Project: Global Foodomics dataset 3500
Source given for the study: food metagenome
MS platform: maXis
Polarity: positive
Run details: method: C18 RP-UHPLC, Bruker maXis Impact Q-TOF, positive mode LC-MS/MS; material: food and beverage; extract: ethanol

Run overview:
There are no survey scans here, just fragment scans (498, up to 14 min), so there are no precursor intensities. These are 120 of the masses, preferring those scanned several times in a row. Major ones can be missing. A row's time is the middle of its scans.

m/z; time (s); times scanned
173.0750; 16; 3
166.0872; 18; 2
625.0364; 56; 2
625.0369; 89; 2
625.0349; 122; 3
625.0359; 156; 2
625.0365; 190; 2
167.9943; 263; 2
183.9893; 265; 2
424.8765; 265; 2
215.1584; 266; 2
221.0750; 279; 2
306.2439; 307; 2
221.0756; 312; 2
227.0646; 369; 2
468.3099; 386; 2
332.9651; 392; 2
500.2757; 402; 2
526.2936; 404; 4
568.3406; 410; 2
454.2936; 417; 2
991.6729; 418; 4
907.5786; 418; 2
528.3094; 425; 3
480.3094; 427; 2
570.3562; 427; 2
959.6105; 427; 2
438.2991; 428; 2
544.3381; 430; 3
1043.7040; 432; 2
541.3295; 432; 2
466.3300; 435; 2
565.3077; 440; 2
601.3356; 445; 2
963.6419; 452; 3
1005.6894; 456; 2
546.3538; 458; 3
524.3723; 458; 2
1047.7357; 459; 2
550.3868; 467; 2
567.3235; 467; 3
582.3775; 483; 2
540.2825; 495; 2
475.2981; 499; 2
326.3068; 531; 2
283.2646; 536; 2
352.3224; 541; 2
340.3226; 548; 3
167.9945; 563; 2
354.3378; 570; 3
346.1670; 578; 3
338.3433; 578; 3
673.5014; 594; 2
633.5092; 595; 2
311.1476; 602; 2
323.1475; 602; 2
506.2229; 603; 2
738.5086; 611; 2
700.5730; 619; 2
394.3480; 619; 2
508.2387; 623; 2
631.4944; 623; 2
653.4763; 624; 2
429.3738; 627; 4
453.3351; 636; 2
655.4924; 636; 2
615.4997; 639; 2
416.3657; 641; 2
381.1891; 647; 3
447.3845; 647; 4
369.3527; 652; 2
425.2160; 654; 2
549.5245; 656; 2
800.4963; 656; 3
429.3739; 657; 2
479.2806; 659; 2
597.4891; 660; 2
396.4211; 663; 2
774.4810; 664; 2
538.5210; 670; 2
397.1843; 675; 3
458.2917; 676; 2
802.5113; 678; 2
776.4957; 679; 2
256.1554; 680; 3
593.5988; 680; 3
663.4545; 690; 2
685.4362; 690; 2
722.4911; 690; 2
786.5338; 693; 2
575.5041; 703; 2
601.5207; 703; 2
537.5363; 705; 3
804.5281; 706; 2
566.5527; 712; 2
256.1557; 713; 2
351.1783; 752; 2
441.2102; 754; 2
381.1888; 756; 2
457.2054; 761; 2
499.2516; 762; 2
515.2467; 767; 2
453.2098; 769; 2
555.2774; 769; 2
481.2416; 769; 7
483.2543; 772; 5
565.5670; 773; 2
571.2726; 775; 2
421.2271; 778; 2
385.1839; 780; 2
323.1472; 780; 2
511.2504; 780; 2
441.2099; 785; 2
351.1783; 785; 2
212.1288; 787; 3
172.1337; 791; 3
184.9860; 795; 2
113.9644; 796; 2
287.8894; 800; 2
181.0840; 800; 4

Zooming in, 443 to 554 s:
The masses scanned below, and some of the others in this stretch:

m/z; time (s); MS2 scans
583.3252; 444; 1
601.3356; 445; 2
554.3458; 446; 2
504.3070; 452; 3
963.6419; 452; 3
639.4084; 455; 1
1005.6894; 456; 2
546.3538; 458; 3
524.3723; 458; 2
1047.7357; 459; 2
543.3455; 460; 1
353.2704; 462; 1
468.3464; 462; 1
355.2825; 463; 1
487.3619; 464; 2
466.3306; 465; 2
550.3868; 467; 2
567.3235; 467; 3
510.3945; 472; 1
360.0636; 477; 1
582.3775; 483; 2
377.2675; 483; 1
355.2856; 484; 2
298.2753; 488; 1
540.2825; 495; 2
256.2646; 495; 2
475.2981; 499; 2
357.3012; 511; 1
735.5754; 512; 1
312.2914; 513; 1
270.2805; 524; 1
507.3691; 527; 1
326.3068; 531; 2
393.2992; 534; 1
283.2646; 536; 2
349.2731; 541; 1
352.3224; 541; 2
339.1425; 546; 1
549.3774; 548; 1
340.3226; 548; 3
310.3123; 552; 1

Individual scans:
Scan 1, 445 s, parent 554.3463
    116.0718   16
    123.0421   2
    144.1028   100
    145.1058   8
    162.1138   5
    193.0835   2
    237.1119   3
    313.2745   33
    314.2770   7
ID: Tentative composition C26H53NO9P+. Another ion of the same compound would help confirm this.
Annotated peaks:
- 313.2745 C19H37O3+
- 162.1138 C7H16NO3+

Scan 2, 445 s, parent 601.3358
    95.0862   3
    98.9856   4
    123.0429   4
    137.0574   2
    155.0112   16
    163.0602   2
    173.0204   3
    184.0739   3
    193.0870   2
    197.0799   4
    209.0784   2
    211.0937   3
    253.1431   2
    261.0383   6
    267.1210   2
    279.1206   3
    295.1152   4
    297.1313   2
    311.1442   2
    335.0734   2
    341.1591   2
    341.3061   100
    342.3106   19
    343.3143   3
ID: Likely the lipid LPI 18:0 (C27H53O12P, [M+H]+).
Annotated peaks:
- 341.3061 C21H41O3+
- 261.0383 C6H14O9P+
- 155.0112 C3H8O5P+
- 98.9856 H4O4P+

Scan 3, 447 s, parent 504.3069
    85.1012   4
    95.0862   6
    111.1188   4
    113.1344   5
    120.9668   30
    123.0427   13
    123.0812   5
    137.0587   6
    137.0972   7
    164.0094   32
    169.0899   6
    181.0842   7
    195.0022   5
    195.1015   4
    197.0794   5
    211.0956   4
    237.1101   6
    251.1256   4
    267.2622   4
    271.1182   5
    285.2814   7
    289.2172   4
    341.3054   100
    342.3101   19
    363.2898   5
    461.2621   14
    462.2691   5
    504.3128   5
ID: Likely the lipid LPE 18:0 (C23H48NO7P, [M+Na]+).
Annotated peaks:
- 504.3128 C23H48NNaO7P+ (precursor)
- 363.2898 C21H40NaO3+ (loss of C2H8NO4P)
- 341.3054 C21H41O3+ (loss of C2H7NNaO4P)
- 285.2814 C18H37O2+
- 211.0956 C9H16NaO4+
- 197.0794 C8H14NaO4+
- 181.0842 C8H14NaO3+
- 164.0094 C2H8NNaO4P+
- 137.0972 C9H13O+
- 137.0587 C6H10NaO2+
- 123.0812 C8H11O+
- 95.0862 C7H11+
- 85.1012 C6H13+

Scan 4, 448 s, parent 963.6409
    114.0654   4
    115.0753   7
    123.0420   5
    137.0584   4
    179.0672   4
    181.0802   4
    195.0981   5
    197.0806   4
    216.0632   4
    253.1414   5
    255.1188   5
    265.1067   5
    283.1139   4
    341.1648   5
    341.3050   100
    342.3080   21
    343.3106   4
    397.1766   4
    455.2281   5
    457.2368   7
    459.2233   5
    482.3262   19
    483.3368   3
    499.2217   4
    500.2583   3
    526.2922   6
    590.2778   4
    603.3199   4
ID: Appears at about the same time as scan 3, and together they fit one molecule, C23H48NO7P, as [M+Na]+ there and [2M+H]+ here. The ion is then C46H97N2O14P2+.

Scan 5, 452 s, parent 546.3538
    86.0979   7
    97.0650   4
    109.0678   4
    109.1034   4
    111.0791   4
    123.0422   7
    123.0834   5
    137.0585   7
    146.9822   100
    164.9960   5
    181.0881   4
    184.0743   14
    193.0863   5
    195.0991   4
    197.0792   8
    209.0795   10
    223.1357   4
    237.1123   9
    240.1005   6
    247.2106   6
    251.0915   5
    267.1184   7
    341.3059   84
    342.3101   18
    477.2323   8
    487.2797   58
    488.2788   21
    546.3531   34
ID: Ion C26H54NNaO7P+, likely [M+Na]+ of C26H54NO7P; structure open. Class: Glycerophospholipids.
Annotated peaks:
- 546.3531 C26H54NNaO7P+ (precursor)
- 488.2788 C22H44NNaO7P+ (loss of C4H10)
- 341.3059 C21H41O3+
- 223.1357 C13H19O3+
- 197.0792 C8H14NaO4+
- 193.0863 C11H13O3+
- 181.0881 C10H13O3+
- 146.9822 C2H5NaO4P+
- 137.0585 C6H10NaO2+
- 111.0791 C5H12NaO+
- 97.0650 C6H9O+
- 86.0979 C5H12N+

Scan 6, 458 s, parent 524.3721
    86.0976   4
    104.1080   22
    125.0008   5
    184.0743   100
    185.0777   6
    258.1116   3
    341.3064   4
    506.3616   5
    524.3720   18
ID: Comes out with scan 5, and together they fit one molecule, C26H54NO7P, as [M+Na]+ there and [M+H]+ here. Lipid: LPC 18:0 (C26H54NO7P, [M+H]+).
Annotated peaks:
- 524.3720 C26H55NO7P+ (precursor)
- 506.3616 C26H53NO6P+ (loss of H2O)
- 184.0743 C5H15NO4P+
- 125.0008 C2H6O4P+
- 104.1080 C5H14NO+
- 86.0976 C5H12N+

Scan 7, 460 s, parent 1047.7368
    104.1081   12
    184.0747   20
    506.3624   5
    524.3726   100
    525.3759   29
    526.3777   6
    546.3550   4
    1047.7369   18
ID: Appears at about the same time as scan 6, and together they fit one molecule, C26H54NO7P, as [M+H]+ there and [2M+H]+ here. So this ion is probably C52H109N2O14P2+.

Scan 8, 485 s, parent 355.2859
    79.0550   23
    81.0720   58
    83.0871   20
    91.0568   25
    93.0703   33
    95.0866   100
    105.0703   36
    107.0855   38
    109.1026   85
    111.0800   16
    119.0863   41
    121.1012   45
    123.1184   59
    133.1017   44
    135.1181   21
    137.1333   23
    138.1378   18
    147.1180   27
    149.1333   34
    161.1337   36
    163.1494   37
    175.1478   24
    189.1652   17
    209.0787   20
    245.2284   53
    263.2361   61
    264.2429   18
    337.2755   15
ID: Ion C21H39O4+, likely [M+H]+ of C21H38O4; structure open.
Annotated peaks:
- 337.2755 C21H37O3+ (loss of H2O)
- 245.2284 C18H29+
- 189.1652 C14H21+
- 163.1494 C12H19+ (loss of C9H20O4)
- 161.1337 C12H17+
- 149.1333 C11H17+
- 147.1180 C11H15+
- 137.1333 C10H17+
- 135.1181 C10H15+
- 133.1017 C10H13+
- 123.1184 C9H15+
- 121.1012 C9H13+
- 119.0863 C9H11+
- 109.1026 C8H13+
- 107.0855 C8H11+
- 105.0703 C8H9+
- 95.0866 C7H11+
- 93.0703 C7H9+
- 83.0871 C6H11+
- 79.0550 C6H7+

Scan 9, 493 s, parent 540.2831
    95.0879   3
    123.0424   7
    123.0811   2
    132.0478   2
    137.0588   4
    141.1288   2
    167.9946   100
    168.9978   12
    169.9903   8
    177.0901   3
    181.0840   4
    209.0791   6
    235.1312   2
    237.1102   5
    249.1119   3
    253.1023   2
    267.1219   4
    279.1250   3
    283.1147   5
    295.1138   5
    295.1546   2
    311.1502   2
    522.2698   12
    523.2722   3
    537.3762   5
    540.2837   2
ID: Tentative formulas, best first: C22H47NNaO10S+, score 0.30.

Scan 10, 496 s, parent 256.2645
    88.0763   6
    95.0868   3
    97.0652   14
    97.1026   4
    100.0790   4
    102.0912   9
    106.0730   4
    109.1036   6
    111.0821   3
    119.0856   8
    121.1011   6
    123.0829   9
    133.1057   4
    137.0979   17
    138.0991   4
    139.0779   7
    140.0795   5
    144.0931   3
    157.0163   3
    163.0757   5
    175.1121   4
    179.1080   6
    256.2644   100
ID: The ion is C16H34NO+. A better scan would help confirm this.

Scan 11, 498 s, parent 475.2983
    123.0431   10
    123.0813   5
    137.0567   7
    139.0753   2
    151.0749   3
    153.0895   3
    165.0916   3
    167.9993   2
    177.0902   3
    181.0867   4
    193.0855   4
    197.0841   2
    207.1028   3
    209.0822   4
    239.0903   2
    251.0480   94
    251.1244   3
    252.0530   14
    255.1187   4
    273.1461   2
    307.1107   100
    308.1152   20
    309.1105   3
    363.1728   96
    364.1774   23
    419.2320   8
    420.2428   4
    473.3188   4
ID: Ion C28H44O4P+, likely [M+H]+ of C28H43O4P; structure open. Class: Organic phosphoric acids and derivatives.
Annotated peaks:
- 363.1728 C20H28O4P+ (loss of C8H16)
- 307.1107 C16H20O4P+ (loss of C12H24)
- 251.0480 C12H12O4P+
- 123.0813 C8H11O+

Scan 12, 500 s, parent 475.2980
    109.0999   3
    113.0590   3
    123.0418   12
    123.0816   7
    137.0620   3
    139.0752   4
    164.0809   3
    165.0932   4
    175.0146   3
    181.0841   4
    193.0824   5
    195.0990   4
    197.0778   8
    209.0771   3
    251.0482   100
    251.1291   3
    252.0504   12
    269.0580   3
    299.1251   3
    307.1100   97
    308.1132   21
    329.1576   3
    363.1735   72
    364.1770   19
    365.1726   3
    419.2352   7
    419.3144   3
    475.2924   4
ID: Ion C28H44O4P+, likely [M+H]+ of C28H43O4P; structure open. Class: Organic phosphoric acids and derivatives.
Annotated peaks:
- 419.2352 C24H36O4P+ (loss of C4H8)
- 363.1735 C20H28O4P+ (loss of C8H16)
- 307.1100 C16H20O4P+ (loss of C12H24)
- 251.0482 C12H12O4P+
- 123.0816 C8H11O+

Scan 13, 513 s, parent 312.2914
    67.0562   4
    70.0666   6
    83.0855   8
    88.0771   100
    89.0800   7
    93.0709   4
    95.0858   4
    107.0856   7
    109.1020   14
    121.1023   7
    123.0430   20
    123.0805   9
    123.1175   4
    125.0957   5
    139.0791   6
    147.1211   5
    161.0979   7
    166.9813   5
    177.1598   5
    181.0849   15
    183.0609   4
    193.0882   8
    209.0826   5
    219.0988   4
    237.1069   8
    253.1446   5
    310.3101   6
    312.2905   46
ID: The ion is C19H38NO2+. A better scan would help confirm this.
Annotated peaks:
- 312.2905 C19H38NO2+ (precursor)
- 123.1175 C9H15+ (loss of C10H23NO2)
- 123.0805 C8H11O+
- 121.1023 C9H13+
- 109.1020 C8H13+
- 107.0856 C8H11+
- 95.0858 C7H11+
- 93.0709 C7H9+
- 88.0771 C4H10NO+
- 83.0855 C6H11+
- 70.0666 C4H8N+

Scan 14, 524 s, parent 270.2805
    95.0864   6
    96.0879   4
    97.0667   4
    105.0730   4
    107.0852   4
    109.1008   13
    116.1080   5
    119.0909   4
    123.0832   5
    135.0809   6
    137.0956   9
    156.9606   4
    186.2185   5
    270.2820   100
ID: Tentative composition C17H36NO+. A better scan would help confirm this.

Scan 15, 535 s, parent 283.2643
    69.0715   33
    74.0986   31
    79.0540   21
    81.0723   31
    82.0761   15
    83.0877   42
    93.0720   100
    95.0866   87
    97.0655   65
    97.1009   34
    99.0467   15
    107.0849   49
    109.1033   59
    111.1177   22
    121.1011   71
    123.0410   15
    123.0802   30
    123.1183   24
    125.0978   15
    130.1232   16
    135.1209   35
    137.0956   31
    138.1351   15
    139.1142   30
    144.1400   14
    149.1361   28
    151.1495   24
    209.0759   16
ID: The ion is C18H35O2+. A better scan would help confirm this. Some main peaks are unassigned, so the spectrum may be mixed.

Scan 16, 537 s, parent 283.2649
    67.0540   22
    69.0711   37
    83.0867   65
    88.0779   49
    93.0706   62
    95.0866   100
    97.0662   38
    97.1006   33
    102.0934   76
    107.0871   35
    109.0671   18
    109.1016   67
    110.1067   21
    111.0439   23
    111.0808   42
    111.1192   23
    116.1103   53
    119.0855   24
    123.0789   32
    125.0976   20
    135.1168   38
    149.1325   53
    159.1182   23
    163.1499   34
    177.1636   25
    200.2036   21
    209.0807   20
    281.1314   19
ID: The ion is C18H35O2+.

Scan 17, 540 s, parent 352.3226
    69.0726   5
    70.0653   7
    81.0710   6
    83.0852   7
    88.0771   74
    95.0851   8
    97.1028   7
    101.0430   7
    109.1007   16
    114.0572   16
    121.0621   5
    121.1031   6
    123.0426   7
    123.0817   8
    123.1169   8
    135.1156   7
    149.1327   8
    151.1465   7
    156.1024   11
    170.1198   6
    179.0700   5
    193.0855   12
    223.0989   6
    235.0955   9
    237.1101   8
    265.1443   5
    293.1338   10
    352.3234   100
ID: Ion C22H42NO2+, likely [M+H]+ of C22H41NO2; structure open. A better scan would help confirm this.
Annotated peaks:
- 352.3234 C22H42NO2+ (precursor)
- 156.1024 C8H14NO2+ (loss of C14H28)
- 149.1327 C11H17+
- 123.1169 C9H15+
- 123.0817 C8H11O+
- 97.1028 C7H13+
- 88.0771 C4H10NO+
- 83.0852 C6H11+
- 81.0710 C6H9+
- 70.0653 C4H8N+

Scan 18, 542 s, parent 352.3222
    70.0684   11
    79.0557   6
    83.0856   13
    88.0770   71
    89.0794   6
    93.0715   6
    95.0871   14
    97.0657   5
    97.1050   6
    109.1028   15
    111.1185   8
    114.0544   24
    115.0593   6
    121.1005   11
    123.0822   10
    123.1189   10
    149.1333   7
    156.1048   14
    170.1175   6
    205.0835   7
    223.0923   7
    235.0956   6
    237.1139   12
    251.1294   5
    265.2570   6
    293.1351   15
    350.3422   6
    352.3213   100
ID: Ion C22H42NO2+, likely [M+H]+ of C22H41NO2; structure open. A better scan would help confirm this.
Annotated peaks:
- 352.3213 C22H42NO2+ (precursor)
- 149.1333 C11H17+
- 123.0822 C8H11O+
- 111.1185 C8H15+
- 109.1028 C8H13+
- 97.0657 C6H9O+
- 95.0871 C7H11+
- 88.0770 C4H10NO+
- 83.0856 C6H11+
- 79.0557 C6H7+

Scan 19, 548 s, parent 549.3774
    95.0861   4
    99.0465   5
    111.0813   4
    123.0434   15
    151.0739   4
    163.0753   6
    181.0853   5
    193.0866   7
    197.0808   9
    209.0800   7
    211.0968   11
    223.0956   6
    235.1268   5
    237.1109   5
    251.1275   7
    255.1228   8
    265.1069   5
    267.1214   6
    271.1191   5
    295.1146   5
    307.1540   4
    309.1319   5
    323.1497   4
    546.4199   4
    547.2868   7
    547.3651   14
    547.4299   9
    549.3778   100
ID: Low-mass fragments fit 95.0861 C7H11+. Tentative formulas, best first: C30H54NaO7+, score 0.23.

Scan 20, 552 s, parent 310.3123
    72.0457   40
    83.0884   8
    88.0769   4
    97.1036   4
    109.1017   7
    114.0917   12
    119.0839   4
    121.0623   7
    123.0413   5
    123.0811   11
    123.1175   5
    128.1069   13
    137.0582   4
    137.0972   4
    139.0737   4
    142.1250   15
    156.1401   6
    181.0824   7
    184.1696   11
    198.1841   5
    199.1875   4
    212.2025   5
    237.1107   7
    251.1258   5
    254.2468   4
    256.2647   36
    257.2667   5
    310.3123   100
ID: Ion C20H40NO+, likely [M+H]+ of C20H39NO; structure open.
Annotated peaks:
- 310.3123 C20H40NO+ (precursor)
- 256.2647 C16H34NO+ (loss of C4H6)
- 212.2025 C13H26NO+ (loss of C7H14)
- 156.1401 C9H18NO+ (loss of C11H22)
- 137.0972 C9H13O+
- 128.1069 C7H14NO+ (loss of C13H26)
- 123.1175 C9H15+ (loss of C11H25NO)
- 123.0811 C8H11O+
- 114.0917 C6H12NO+ (loss of C14H28)
- 109.1017 C8H13+
- 88.0769 C4H10NO+
- 72.0457 C3H6NO+
Structure candidates for C20H41NO2 [M+H-H2O]+, most likely first:
- (2-amino-2-methylpropyl) hexadecanoate, CCCCCCCCCCCCCCCC(=O)OCC(C)(C)N (0.09)
- none of these (0.91)

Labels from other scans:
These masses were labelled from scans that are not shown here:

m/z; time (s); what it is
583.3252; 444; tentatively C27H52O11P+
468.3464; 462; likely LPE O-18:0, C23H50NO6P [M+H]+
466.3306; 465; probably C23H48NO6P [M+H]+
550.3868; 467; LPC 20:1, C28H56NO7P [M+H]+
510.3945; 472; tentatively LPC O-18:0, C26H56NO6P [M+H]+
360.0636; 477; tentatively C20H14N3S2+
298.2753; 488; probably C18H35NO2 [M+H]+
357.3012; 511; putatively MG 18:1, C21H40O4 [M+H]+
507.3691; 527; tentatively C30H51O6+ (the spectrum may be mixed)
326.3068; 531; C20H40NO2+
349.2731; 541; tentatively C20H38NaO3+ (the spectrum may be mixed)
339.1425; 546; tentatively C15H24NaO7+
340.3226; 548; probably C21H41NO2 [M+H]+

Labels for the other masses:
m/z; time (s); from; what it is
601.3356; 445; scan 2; likely LPI 18:0, C27H53O12P [M+H]+
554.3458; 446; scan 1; tentatively C26H53NO9P+
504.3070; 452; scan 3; likely LPE 18:0, C23H48NO7P [M+Na]+
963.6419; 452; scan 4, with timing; probably [2M+H]+ of the molecule that gives 504.3070 (likely LPE 18:0)
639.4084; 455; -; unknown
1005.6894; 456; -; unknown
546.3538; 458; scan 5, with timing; probably [M+Na]+ of the molecule that gives 524.3723 (LPC 18:0)
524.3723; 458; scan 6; LPC 18:0, C26H54NO7P [M+H]+
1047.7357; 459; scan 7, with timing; probably [2M+H]+ of the molecule that gives 524.3723 (LPC 18:0)
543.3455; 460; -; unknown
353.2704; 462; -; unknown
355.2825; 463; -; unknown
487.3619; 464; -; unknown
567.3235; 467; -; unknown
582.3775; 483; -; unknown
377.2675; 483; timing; probably [M+Na]+ of the molecule that gives 355.2856 (C21H38O4)
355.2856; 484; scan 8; probably C21H38O4 [M+H]+
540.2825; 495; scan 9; unknown
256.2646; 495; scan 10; probably C16H34NO+
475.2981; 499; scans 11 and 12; probably C28H43O4P [M+H]+
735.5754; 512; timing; probably [2M+Na]+ of the molecule that gives 357.3012 (putatively MG 18:1)
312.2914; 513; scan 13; probably C19H38NO2+
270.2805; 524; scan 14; tentatively C17H36NO+
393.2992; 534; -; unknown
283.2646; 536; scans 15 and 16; probably C18H35O2+ (the spectrum may be mixed)
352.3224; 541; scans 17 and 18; probably C22H41NO2 [M+H]+
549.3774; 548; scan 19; unknown
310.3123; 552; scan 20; probably C20H39NO [M+H]+

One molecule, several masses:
- At 452 s, 2 masses probably come from one molecule, likely LPE 18:0 (C23H48NO7P): 504.3070 [M+Na]+ and 963.6419 [2M+H]+.
- At 458 s, 3 masses probably come from one molecule, LPC 18:0 (C26H54NO7P): 524.3723 [M+H]+, 546.3538 [M+Na]+ and 1047.7357 [2M+H]+.
- At 484 s, 2 masses probably come from one molecule, C21H38O4: 355.2856 [M+H]+ and 377.2675 [M+Na]+.
- At 511 s, 2 masses probably come from one molecule, putatively MG 18:1 (C21H40O4): 357.3012 [M+H]+ and 735.5754 [2M+Na]+.